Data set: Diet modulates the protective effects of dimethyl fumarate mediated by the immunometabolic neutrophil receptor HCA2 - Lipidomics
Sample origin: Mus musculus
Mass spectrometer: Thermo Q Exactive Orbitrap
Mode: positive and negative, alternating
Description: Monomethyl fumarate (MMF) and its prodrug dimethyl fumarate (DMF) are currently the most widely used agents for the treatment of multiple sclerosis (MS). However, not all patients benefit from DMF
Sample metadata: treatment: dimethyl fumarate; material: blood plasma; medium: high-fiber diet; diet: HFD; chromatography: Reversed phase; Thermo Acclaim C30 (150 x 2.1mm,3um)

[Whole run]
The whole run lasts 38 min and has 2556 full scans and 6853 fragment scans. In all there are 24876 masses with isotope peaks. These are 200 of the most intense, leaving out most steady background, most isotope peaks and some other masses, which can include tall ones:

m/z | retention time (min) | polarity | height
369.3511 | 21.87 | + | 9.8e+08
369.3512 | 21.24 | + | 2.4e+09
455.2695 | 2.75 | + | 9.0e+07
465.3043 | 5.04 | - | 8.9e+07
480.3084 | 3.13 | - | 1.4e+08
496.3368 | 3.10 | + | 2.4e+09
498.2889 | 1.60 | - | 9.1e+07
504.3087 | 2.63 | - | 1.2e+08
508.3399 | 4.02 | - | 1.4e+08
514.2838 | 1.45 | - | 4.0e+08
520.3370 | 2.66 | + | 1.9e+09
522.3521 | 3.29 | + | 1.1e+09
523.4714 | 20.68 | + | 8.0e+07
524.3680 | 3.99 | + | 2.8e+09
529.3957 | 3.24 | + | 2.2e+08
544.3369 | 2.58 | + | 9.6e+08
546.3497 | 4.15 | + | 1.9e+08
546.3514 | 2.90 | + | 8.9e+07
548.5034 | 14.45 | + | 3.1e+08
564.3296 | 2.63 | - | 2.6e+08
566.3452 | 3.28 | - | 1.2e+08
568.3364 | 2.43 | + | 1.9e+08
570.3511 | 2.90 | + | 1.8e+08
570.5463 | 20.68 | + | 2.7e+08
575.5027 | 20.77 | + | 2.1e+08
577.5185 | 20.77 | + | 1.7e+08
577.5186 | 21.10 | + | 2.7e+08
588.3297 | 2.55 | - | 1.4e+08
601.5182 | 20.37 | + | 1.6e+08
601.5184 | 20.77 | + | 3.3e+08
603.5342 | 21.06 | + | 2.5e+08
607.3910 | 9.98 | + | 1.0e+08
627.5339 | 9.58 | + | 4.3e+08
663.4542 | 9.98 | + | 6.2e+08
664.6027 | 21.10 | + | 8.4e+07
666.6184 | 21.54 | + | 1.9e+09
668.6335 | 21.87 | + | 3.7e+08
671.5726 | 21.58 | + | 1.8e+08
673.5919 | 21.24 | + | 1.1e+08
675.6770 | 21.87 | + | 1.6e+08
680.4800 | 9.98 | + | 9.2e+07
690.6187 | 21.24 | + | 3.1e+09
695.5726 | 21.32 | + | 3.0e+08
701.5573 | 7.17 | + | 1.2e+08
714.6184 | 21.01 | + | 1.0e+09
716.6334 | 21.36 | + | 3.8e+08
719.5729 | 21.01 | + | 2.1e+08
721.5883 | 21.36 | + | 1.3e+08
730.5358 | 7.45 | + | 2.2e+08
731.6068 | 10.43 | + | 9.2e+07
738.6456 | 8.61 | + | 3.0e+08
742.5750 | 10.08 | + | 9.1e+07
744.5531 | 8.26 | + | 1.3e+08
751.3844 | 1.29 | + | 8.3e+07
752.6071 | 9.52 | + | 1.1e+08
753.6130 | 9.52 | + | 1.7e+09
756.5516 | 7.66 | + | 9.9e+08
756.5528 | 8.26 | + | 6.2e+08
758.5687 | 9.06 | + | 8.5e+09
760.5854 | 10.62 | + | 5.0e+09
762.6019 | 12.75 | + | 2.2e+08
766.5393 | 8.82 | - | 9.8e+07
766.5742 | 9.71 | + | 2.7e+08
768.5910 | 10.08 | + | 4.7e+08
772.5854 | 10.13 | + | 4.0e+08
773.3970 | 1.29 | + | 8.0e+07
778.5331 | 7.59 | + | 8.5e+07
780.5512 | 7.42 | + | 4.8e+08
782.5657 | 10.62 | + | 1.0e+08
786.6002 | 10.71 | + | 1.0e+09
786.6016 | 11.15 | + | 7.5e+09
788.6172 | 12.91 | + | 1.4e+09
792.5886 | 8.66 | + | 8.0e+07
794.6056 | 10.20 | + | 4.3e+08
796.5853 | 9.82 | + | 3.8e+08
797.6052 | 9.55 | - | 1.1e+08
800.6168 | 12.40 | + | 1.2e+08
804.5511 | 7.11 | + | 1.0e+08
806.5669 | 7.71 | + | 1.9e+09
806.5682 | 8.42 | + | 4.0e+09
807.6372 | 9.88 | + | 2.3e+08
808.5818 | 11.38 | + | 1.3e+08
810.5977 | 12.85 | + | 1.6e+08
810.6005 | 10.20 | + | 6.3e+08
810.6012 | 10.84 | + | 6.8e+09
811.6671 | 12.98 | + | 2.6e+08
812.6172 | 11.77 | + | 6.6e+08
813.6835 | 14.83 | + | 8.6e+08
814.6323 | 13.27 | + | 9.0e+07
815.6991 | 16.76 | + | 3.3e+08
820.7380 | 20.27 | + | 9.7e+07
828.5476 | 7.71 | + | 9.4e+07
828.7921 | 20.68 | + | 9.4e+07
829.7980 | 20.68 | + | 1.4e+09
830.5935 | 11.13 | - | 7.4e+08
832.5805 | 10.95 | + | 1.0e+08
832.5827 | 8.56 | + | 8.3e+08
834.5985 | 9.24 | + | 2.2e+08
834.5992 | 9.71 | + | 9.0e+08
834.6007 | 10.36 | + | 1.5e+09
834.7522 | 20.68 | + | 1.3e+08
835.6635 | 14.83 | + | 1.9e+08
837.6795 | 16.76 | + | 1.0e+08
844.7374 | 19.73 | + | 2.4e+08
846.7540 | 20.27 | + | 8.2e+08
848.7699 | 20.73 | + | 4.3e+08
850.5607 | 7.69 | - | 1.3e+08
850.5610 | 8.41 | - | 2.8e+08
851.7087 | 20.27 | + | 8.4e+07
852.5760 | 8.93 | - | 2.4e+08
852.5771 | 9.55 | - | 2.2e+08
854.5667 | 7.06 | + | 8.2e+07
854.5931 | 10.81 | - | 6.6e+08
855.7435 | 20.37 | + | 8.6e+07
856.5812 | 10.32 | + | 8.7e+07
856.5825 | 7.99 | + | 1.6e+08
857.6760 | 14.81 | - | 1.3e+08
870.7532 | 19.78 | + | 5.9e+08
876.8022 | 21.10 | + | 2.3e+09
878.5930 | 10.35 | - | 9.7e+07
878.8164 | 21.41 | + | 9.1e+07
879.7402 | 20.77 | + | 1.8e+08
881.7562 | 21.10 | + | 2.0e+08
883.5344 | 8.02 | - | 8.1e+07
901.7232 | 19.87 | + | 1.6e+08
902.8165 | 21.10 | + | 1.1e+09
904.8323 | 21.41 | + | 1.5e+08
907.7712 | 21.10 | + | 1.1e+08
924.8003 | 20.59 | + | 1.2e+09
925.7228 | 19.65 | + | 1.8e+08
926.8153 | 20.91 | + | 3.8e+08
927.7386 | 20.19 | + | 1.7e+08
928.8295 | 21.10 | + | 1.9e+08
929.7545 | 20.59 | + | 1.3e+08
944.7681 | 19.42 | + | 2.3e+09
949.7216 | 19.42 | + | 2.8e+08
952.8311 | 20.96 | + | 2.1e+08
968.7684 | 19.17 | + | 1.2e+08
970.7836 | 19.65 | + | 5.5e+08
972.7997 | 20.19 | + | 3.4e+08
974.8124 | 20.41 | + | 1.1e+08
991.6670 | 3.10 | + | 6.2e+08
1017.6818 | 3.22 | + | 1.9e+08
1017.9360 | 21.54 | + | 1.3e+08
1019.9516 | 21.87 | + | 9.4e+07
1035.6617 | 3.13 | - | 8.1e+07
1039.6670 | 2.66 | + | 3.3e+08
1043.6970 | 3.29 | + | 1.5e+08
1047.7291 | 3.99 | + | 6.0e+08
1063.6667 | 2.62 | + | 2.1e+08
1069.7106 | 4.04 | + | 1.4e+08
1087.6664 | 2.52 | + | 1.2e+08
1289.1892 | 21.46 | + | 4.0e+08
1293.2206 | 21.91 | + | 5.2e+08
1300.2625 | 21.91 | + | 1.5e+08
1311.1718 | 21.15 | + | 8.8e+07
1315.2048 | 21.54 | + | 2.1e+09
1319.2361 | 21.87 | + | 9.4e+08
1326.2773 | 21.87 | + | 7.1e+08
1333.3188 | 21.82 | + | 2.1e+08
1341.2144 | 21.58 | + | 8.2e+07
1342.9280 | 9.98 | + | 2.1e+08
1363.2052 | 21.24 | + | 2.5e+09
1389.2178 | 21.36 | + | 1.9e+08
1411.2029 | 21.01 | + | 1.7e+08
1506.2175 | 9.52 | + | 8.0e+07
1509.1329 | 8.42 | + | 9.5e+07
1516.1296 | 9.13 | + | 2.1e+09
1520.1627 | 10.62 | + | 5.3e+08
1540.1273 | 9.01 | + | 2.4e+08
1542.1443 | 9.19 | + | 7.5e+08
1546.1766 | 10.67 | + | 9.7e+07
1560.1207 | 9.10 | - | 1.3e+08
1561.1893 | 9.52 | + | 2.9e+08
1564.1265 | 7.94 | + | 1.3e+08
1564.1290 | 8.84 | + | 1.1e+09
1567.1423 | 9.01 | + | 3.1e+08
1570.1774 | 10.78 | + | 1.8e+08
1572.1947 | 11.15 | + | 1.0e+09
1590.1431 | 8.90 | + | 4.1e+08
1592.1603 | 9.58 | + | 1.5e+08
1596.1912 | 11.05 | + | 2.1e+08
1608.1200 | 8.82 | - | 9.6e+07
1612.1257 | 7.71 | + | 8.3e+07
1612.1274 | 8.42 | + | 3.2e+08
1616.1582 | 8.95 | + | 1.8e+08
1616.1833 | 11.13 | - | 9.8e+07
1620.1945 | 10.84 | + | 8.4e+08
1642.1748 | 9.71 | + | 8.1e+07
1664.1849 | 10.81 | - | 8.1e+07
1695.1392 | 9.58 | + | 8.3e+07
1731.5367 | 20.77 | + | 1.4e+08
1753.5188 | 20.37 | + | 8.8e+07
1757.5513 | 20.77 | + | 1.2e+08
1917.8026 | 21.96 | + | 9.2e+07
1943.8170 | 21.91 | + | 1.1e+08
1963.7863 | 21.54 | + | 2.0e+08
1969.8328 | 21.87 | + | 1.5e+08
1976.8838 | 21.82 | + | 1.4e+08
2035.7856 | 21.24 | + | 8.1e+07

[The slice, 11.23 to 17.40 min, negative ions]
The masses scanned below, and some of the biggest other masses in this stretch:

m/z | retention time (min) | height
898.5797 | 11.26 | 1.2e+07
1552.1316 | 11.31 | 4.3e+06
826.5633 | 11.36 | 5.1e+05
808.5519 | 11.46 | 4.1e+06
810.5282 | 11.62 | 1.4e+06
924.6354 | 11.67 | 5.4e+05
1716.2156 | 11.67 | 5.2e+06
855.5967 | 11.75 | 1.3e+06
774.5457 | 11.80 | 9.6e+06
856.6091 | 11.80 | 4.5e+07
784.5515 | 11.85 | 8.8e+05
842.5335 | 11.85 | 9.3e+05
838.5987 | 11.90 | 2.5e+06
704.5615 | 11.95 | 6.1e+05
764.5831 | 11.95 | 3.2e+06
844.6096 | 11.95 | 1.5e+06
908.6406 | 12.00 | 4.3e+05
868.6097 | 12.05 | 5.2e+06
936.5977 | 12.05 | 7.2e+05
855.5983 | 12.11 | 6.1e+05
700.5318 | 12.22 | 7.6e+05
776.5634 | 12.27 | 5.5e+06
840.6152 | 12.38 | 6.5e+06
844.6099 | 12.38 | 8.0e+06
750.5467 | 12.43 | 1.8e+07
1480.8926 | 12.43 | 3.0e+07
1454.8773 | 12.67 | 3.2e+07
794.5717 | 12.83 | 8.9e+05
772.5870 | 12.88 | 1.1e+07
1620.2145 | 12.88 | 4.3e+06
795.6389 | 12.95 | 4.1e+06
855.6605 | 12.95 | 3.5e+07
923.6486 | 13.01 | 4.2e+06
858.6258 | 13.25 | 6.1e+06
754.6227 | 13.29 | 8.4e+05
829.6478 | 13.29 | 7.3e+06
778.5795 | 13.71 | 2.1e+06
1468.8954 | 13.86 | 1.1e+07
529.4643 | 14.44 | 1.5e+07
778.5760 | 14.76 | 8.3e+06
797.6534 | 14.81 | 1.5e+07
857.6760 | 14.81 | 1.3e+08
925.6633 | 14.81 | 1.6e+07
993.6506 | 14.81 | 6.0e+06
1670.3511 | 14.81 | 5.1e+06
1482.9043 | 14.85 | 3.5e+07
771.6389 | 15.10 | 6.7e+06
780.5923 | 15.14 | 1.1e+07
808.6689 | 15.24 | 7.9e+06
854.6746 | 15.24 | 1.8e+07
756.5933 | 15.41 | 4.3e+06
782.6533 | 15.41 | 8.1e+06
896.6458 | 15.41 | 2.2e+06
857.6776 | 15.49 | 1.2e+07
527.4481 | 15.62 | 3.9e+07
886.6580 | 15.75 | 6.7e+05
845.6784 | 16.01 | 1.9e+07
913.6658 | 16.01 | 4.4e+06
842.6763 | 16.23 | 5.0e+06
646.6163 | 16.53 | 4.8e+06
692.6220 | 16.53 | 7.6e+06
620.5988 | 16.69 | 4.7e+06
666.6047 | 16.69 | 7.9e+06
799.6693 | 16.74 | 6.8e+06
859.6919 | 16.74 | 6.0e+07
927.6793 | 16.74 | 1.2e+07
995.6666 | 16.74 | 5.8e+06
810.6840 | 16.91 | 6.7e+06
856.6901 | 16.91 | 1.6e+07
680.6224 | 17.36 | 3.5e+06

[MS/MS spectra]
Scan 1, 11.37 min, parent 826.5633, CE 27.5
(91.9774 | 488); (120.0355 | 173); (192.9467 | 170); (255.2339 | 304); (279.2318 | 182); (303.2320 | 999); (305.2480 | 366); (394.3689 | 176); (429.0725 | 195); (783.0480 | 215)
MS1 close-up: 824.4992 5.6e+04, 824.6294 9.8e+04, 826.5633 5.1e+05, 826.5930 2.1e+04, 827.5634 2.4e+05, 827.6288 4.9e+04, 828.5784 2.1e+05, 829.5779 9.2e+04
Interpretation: Tentatively the lipid PC 36:4 (C44H80NO8P, [M+HCOO]-).
Peak formulas, by exact mass:
  394.3689 C25H48NO2-
  305.2480 C20H33O2-
  303.2320 C20H31O2-
  279.2318 C18H31O2-
  255.2339 C16H31O2-

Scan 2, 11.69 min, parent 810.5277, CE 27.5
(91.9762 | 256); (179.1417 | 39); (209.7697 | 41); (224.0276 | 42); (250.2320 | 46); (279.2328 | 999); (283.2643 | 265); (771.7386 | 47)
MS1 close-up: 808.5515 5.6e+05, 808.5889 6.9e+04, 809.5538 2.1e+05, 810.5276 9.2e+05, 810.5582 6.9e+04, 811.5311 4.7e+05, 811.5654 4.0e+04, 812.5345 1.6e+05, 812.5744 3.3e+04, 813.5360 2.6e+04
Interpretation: Probably PS 38:4, C44H78NO10P, as [M-H]-.
Peak formulas, by exact mass:
  283.2643 C18H35O2-
  279.2328 C18H31O2-

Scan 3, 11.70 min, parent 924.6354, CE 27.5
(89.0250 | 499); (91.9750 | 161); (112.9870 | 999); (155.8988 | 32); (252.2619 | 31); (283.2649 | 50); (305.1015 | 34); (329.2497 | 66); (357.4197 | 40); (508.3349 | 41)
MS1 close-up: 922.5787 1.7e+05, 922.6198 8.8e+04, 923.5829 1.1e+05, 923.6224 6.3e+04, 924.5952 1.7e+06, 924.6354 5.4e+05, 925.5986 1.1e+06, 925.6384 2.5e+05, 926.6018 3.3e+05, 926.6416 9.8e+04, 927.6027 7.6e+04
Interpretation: Tentative composition C51H91NO11P-. Another ion of the same compound would help confirm this. The spectrum may be mixed.

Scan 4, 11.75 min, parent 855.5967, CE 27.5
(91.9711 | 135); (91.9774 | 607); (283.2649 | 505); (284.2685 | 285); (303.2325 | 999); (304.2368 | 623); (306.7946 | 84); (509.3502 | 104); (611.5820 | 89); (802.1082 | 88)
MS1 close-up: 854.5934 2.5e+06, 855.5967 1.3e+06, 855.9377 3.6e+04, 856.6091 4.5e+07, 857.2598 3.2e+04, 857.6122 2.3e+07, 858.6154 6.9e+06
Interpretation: Ion formula C47H85NO10P-; adduct and structure open. What was isolated is the M+1 isotope of that ion.

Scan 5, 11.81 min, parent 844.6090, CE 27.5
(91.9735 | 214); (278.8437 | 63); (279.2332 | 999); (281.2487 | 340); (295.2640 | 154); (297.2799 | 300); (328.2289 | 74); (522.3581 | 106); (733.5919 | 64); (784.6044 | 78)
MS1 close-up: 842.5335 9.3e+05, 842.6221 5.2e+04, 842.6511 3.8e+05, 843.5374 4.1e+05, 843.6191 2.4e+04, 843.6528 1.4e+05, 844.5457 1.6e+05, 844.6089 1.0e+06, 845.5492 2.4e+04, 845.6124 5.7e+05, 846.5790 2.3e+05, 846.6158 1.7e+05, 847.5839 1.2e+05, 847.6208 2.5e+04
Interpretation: Tentative composition C46H87NO10P-.
Peak formulas, by exact mass:
  522.3581 C26H53NO7P-
  297.2799 C19H37O2-
  295.2640 C19H35O2-
  281.2487 C18H33O2-
  279.2332 C18H31O2-

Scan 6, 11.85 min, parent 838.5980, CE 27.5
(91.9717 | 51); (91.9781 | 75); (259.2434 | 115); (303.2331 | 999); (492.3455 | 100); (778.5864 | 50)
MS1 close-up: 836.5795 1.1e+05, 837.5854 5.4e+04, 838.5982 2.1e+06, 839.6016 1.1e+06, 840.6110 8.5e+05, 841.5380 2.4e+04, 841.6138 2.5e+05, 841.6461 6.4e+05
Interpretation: C47H85NO9P-; most likely C46H84NO7P as [M+HCOO]-. No structure assigned. Class: Glycerophospholipids.
Peak formulas, by exact mass:
  492.3455 C25H51NO6P-
  303.2331 C20H31O2-
  259.2434 C19H31-

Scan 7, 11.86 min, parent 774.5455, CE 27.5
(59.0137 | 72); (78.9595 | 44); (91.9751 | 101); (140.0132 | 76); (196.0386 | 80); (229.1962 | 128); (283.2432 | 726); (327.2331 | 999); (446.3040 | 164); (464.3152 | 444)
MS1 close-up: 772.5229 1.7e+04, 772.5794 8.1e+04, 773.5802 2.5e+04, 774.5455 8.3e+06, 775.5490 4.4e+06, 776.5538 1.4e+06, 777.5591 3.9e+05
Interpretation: Tentatively the lipid PE O-40:7 (C45H78NO7P, [M-H]-).
Peak formulas, by exact mass:
  446.3040 C23H45NO5P-
  283.2432 C21H31-
  229.1962 C17H25-
  196.0386 C5H11NO5P-
  140.0132 C2H7NO4P-
  78.9595 O3P-
  59.0137 C2H3O2-

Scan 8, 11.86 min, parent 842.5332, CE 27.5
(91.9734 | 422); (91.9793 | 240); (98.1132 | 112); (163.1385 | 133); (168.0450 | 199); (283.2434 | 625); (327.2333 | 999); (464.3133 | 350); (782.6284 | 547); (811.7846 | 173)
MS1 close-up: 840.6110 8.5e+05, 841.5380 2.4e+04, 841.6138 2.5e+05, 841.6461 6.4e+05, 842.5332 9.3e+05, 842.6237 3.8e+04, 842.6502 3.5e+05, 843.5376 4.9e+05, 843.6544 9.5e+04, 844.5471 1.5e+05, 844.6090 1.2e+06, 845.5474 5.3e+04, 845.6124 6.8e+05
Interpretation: Elutes with scan 7, and the two masses fit one molecule, C45H78NO7P, as [M-H]- there and [M-H+HCOONa]- here. Probably PE O-40:7, C45H78NO7P, as [M-H+HCOONa]-. Another ion of the same compound would help confirm this.

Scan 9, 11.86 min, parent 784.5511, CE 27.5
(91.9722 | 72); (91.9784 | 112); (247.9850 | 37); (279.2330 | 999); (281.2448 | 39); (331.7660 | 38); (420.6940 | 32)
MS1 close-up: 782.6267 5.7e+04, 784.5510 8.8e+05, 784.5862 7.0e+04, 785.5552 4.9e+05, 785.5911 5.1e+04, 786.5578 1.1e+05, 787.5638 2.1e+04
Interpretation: Tentatively CCCCCC=CCC=CCCCCCCCC(=O)OC(COC(=O)CCCCCCCCCCCCCCC)COP(=O)(O)OCCNC(=O)CCC or a related isomer (C43H80NO9P, [M-H]-). Class: Glycerophospholipids.
Chance of each structure for C43H80NO9P [M-H]-:
  CCCCCC=CCC=CCCCCCCCC(=O)OC(COC(=O)CCCCCCCCCCCCCCC)COP(=O)(O)OCCNC(=O)CCC, p=0.06
  CCCCCC=CCC=CCCCCCCCC(=O)OC(COC(C)=O)COP(=O)(O)OCCNC(=O)CCCCCCCCCCCCCCCCC, p=0.06
  CCCCCC=CCC=CCCCCCCCC(=O)OCC(COP(=O)(O)OCCNC(=O)CCCCCCCCCCCCCCCCC)OC(C)=O, p=0.04
  something else, p=0.84
Peak formulas, by exact mass:
  279.2330 C18H31O2-

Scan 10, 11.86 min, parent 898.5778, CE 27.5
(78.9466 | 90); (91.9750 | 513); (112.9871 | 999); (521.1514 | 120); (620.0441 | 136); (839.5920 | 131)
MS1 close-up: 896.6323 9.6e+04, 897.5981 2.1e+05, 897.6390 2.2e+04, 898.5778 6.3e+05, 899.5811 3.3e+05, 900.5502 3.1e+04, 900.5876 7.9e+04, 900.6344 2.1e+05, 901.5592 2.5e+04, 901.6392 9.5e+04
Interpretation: Tentative composition C46H86NNaO12P-. Another ion of the same compound would help confirm this.

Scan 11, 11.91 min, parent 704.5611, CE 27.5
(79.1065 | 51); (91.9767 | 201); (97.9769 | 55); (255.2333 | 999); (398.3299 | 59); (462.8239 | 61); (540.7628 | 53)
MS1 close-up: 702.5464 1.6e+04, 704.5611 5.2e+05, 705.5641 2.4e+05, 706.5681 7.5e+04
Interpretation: Probably PE O-34:0, C39H80NO7P, as [M-H]-.
Peak formulas, by exact mass:
  398.3299 C23H44NO4-
  255.2333 C16H31O2-

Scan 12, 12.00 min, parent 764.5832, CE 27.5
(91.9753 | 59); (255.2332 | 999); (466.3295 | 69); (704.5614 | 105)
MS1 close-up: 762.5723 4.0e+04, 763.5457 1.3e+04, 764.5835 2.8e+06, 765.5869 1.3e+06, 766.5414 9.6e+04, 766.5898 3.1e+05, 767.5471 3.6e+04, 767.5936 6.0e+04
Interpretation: C41H83NO9P-; most likely C40H82NO7P as [M+HCOO]-. No structure assigned. Class: Glycerophospholipids.
Peak formulas, by exact mass:
  704.5614 C39H79NO7P- loss of C2H4O2
  466.3295 C23H49NO6P-
  255.2332 C16H31O2-

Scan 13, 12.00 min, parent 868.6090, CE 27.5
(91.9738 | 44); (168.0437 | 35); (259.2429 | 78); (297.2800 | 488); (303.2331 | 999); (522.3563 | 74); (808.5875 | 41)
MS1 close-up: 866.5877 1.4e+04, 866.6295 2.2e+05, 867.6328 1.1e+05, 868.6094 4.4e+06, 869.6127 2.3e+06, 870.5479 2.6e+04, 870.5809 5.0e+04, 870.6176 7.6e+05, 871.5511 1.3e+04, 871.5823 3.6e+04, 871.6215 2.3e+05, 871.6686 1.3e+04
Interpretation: Fragments are those of a phosphatidylcholine. Mass fits PC 19:0_20:4, C47H86NO8P, as [M+HCOO]-.
Peak formulas, by exact mass:
  808.5875 C46H83NO8P- loss of C2H4O2
  522.3563 C26H53NO7P-
  303.2331 C20H31O2-
  297.2800 C19H37O2-
  259.2429 C19H31-

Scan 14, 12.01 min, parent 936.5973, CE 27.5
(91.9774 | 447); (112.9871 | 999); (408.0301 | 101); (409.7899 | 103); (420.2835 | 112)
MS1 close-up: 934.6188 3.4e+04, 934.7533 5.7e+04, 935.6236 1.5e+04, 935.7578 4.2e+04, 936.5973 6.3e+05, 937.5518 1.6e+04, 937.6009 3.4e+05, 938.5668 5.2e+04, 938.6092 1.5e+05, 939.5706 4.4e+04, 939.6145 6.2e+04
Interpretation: Elutes with scan 13, and the two masses fit one molecule, C47H86NO8P, as [M+HCOO]- there and [M+HCOO+HCOONa]- here. The ion is then C49H88NNaO12P-.

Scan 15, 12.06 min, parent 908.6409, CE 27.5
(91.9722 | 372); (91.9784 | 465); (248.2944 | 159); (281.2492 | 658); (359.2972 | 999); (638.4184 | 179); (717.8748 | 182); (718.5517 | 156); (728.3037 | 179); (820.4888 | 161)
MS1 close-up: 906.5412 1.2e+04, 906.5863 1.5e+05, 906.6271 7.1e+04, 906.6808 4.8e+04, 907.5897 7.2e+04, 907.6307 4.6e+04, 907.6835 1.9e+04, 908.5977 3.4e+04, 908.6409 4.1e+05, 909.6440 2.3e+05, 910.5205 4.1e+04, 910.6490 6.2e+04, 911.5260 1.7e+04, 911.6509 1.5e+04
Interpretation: Tentatively the lipid PC 42:5 (C50H90NO8P, [M+HCOO]-).
Peak formulas, by exact mass:
  638.4184 C35H61NO7P-
  359.2972 C24H39O2-
  281.2492 C18H33O2-

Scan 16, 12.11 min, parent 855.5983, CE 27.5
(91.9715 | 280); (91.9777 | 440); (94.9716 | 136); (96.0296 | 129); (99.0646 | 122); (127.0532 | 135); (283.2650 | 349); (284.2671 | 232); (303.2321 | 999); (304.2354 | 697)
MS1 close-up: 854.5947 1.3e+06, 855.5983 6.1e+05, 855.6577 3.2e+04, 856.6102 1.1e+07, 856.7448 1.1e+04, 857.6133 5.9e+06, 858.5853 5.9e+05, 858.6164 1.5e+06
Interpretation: Tentative composition C47H85NO10P-. What was isolated is the M+1 isotope of that ion.

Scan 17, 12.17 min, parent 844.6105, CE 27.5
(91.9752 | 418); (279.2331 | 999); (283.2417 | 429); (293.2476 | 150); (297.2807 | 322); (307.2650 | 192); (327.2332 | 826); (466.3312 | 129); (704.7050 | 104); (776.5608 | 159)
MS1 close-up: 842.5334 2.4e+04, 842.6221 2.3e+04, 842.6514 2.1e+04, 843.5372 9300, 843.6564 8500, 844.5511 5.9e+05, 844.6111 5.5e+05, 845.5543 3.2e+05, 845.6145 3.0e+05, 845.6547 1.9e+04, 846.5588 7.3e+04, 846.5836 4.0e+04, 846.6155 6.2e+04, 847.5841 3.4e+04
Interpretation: Tentative composition C46H87NO10P-. Class: Glycerophospholipids. A better scan would help confirm this. The spectrum may be mixed.
Peak formulas, by exact mass:
  776.5608 C45H79NO7P-
  466.3312 C23H49NO6P-
  307.2650 C20H35O2-
  297.2807 C19H37O2-
  293.2476 C19H33O2-
  283.2417 C21H31-
  279.2331 C18H31O2-

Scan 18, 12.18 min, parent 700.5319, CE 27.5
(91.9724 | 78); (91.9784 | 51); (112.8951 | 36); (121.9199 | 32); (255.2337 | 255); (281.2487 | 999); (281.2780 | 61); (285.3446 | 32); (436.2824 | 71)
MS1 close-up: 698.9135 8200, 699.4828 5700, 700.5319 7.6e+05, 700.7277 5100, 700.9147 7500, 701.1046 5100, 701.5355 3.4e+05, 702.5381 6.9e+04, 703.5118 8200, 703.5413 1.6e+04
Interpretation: Tentative composition C39H75NO7P-. The call may need more than this one scan.
Peak formulas, by exact mass:
  436.2824 C21H43NO6P-
  281.2487 C18H33O2-
  255.2337 C16H31O2-

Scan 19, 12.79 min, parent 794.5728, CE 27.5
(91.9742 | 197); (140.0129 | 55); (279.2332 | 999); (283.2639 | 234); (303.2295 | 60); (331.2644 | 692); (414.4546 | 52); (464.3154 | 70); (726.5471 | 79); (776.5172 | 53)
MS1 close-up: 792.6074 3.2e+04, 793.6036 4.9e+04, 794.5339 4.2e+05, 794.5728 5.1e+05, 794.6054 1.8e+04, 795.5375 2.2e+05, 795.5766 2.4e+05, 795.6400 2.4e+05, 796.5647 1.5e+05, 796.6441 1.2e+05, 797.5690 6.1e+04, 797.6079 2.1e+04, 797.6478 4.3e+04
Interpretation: Level 3: PE 18:0_22:4 | C45H82NO8P | [M-H]-.
Peak formulas, by exact mass:
  726.5471 C41H77NO7P- loss of C4H4O
  464.3154 C23H47NO6P-
  331.2644 C22H35O2-
  283.2639 C18H35O2-
  279.2332 C18H31O2-
  140.0129 C2H7NO4P-

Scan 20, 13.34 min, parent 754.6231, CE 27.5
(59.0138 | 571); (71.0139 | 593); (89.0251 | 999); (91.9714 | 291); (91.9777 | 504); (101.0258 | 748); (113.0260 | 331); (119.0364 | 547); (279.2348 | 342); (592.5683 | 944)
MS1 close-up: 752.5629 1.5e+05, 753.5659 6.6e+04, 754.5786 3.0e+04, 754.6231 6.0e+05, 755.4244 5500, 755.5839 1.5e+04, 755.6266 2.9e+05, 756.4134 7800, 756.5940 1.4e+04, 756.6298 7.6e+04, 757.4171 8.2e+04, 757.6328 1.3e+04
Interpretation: [M-H]- of HexCer 38:1;O2, C44H85NO8.
Peak formulas, by exact mass:
  592.5683 C38H74NO3- loss of C6H10O5
  279.2348 C18H31O2-
  119.0364 C4H7O4-
  113.0260 C5H5O3-
  101.0258 C4H5O3-
  89.0251 C3H5O3-
  71.0139 C3H3O2-
  59.0138 C2H3O2-

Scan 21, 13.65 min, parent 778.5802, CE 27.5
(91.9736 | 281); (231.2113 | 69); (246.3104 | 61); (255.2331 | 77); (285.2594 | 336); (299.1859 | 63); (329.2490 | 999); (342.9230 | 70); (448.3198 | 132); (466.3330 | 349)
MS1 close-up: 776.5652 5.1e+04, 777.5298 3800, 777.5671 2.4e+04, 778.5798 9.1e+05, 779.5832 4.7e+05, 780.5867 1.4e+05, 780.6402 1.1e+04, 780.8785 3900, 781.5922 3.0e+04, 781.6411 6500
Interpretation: C45H82NO7P, [M-H]-: PE O-40:5 or an isomer (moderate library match). Sum composition; the individual chains are not resolved. Class: ether phosphatidylethanolamine.
Peak formulas, by exact mass:
  448.3198 C23H47NO5P-
  329.2490 C22H33O2-
  285.2594 C21H33-

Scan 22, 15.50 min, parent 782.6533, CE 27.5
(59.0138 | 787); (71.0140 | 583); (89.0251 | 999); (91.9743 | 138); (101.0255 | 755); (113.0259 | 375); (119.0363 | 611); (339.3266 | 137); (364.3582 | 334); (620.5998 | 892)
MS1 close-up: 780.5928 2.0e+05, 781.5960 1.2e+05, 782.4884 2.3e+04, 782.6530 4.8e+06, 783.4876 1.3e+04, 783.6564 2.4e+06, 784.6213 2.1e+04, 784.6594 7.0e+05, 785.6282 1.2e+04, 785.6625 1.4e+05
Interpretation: [M-H]- of HexCer 40:1;O2, C46H89NO8.
Peak formulas, by exact mass:
  620.5998 C40H78NO3- loss of C6H10O5
  364.3582 C24H46NO-
  339.3266 C22H43O2-
  119.0363 C4H7O4-
  113.0259 C5H5O3-
  101.0255 C4H5O3-
  89.0251 C3H5O3-
  71.0140 C3H3O2-
  59.0138 C2H3O2-

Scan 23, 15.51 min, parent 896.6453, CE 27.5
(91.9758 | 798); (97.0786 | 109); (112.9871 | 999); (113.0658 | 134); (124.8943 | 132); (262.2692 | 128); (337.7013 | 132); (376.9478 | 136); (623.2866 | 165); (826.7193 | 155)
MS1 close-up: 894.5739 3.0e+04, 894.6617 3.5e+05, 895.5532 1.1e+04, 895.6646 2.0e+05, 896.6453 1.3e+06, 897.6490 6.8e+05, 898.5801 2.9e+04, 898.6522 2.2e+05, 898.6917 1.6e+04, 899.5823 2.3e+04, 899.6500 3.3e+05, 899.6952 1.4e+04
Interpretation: Appears at about the same time as scan 22, and together they fit one molecule, C46H89NO8, as [M-H]- there and [M+CF3COO]- here. [M+CF3COO]- of HexCer 40:1;O2, C46H89NO8. Another ion of the same compound would help confirm this.

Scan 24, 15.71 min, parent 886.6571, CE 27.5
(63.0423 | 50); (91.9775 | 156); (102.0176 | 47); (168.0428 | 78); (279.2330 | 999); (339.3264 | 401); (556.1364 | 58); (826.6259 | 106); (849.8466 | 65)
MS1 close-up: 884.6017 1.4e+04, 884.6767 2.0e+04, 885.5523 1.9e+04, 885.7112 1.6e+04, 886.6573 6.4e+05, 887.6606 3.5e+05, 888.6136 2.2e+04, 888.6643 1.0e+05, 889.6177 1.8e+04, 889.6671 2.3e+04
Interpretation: C49H93NO10P-; most likely C48H92NO8P as [M+HCOO]-. No structure assigned. Class: Glycerophospholipids.
Peak formulas, by exact mass:
  339.3264 C22H43O2-
  279.2330 C18H31O2-
  168.0428 C4H11NO4P-

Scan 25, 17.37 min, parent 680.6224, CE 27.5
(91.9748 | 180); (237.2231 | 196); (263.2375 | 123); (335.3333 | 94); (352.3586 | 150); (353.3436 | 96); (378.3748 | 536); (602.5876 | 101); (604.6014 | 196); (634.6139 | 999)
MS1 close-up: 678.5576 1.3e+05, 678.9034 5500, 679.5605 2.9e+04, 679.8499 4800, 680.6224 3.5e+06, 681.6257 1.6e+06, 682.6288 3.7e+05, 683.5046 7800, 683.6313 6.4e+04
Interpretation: Ion formula C42H82NO5-; adduct and structure open. Class: Sphingolipids.
Peak formulas, by exact mass:
  634.6139 C41H80NO3- loss of CH2O2
  604.6014 C40H78NO2- loss of C2H4O3
  602.5876 C40H76NO2- loss of C2H6O3
  378.3748 C25H48NO-
  353.3436 C23H45O2-
  352.3586 C23H46NO-
  335.3333 C23H43O-
  263.2375 C18H31O-
  237.2231 C16H29O-

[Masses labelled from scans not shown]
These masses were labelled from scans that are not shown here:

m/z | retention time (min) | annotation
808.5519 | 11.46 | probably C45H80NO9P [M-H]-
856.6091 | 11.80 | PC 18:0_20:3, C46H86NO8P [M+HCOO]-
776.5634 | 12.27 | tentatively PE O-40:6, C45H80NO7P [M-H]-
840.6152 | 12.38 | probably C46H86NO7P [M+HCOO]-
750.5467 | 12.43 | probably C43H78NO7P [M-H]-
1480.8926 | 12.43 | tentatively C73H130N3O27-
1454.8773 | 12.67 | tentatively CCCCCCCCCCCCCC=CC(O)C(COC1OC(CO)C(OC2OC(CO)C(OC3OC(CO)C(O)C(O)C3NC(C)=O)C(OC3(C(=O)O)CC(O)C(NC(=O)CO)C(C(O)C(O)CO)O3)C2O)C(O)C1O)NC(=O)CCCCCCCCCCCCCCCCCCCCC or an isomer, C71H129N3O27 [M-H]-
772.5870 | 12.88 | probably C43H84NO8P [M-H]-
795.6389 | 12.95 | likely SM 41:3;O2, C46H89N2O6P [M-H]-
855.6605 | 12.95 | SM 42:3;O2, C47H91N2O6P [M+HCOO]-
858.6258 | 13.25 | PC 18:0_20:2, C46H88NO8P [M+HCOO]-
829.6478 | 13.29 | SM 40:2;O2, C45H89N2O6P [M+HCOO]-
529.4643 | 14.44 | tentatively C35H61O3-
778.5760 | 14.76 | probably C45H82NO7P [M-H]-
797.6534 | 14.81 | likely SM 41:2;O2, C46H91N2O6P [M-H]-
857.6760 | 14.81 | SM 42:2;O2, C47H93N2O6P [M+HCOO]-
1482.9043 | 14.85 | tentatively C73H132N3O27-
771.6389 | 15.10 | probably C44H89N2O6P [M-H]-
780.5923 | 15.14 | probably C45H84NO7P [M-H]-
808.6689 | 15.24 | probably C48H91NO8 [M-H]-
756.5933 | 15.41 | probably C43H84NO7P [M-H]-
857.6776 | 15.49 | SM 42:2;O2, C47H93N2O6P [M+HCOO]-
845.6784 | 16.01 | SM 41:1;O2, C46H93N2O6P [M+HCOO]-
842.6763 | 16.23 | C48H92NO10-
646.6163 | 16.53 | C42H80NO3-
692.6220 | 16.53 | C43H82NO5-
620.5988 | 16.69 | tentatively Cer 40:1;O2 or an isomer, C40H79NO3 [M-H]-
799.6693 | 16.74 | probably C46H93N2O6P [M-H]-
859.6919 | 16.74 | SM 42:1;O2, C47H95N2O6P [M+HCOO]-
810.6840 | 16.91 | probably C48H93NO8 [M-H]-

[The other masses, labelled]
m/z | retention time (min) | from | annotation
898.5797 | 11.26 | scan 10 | tentatively C46H86NNaO12P-
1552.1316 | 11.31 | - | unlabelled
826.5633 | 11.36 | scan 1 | tentatively PC 36:4, C44H80NO8P [M+HCOO]-
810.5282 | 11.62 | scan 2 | likely PS 38:4, C44H78NO10P [M-H]-
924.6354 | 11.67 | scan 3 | tentatively C51H91NO11P- (the spectrum may be mixed)
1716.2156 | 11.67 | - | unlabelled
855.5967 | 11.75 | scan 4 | perhaps an isotope peak of C47H85NO10P-
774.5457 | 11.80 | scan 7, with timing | probably [M-H]- of the molecule that gives 842.5335 (likely PE O-40:7)
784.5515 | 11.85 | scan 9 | tentatively CCCCCC=CCC=CCCCCCCCC(=O)OC(COC(=O)CCCCCCCCCCCCCCC)COP(=O)(O)OCCNC(=O)CCC or an isomer, C43H80NO9P [M-H]-
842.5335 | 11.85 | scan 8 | likely PE O-40:7, C45H78NO7P [M-H+HCOONa]-
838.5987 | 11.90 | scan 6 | probably C46H84NO7P [M+HCOO]-
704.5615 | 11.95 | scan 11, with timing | likely PE O-34:0, C39H80NO7P [M-H]-, though it may just be an in-source fragment of the molecule that gives 764.5831 (C40H82NO7P)
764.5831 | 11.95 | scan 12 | probably C40H82NO7P [M+HCOO]-
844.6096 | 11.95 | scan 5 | tentatively C46H87NO10P-
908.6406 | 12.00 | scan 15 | tentatively PC 42:5, C50H90NO8P [M+HCOO]-
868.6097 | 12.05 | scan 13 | PC 19:0_20:4, C47H86NO8P [M+HCOO]-
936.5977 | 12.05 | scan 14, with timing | probably [M+HCOO+HCOONa]- of the molecule that gives 868.6097 (PC 19:0_20:4)
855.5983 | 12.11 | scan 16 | perhaps an isotope peak of C47H85NO10P-
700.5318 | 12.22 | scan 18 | tentatively C39H75NO7P-
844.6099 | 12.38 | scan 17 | tentatively C46H87NO10P- (the spectrum may be mixed)
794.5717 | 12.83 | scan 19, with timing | PE 18:0_22:4, C45H82NO8P [M-H]-, though it may just be [M+Na-2H]- of the molecule that gives 772.5870 (C43H84NO8P)
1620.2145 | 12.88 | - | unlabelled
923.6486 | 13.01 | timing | probably [M+HCOO+HCOONa]- of the molecule that gives 855.6605 (SM 42:3;O2)
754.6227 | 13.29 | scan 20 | HexCer 38:1;O2, C44H85NO8 [M-H]-
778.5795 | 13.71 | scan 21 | tentatively PE O-40:5 or an isomer, C45H82NO7P [M-H]-
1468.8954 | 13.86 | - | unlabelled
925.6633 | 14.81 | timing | probably [M+HCOO+HCOONa]- of the molecule that gives 857.6760 (SM 42:2;O2)
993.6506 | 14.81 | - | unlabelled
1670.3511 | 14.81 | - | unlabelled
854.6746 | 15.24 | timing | probably [M+HCOO]- of the molecule that gives 808.6689 (C48H91NO8)
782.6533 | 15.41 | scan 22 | HexCer 40:1;O2, C46H89NO8 [M-H]-
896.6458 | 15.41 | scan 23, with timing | probably [M+CF3COO]- of the molecule that gives 782.6533 (HexCer 40:1;O2)
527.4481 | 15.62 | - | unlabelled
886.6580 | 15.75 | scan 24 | probably C48H92NO8P [M+HCOO]-
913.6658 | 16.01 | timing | probably [M+HCOO+HCOONa]- of the molecule that gives 845.6784 (SM 41:1;O2)
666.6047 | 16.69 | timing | probably [M+HCOO]- of the molecule that gives 620.5988 (tentatively Cer 40:1;O2 or an isomer)
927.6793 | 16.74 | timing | probably [M+HCOO+HCOONa]- of the molecule that gives 859.6919 (SM 42:1;O2)
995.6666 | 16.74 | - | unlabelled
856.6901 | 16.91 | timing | probably [M+HCOO]- of the molecule that gives 810.6840 (C48H93NO8)
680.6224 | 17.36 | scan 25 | C42H82NO5-

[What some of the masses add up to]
- At 11.85 min, 2 masses probably come from one molecule, likely PE O-40:7 (C45H78NO7P): 842.5335 [M-H+HCOONa]- and 774.5457 [M-H]-.
- At 12.05 min, 2 masses probably come from one molecule, PC 19:0_20:4 (C47H86NO8P): 868.6097 [M+HCOO]- and 936.5977 [M+HCOO+HCOONa]-.
- At 12.95 min, 2 masses probably come from one molecule, SM 42:3;O2 (C47H91N2O6P): 855.6605 [M+HCOO]- and 923.6486 [M+HCOO+HCOONa]-.
- At 14.81 min, 2 masses probably come from one molecule, SM 42:2;O2 (C47H93N2O6P): 857.6760 [M+HCOO]- and 925.6633 [M+HCOO+HCOONa]-.
- At 15.24 min, 2 masses probably come from one molecule, C48H91NO8: 808.6689 [M-H]- and 854.6746 [M+HCOO]-.
- At 15.41 min, 2 masses probably come from one molecule, HexCer 40:1;O2 (C46H89NO8): 782.6533 [M-H]- and 896.6458 [M+CF3COO]-.
- At 16.01 min, 2 masses probably come from one molecule, SM 41:1;O2 (C46H93N2O6P): 845.6784 [M+HCOO]- and 913.6658 [M+HCOO+HCOONa]-.
- At 16.69 min, 2 masses probably come from one molecule, tentatively Cer 40:1;O2 or an isomer (C40H79NO3): 620.5988 [M-H]- and 666.6047 [M+HCOO]-.
- At 16.74 min, 2 masses probably come from one molecule, SM 42:1;O2 (C47H95N2O6P): 859.6919 [M+HCOO]- and 927.6793 [M+HCOO+HCOONa]-.
- At 16.91 min, 2 masses probably come from one molecule, C48H93NO8: 810.6840 [M-H]- and 856.6901 [M+HCOO]-.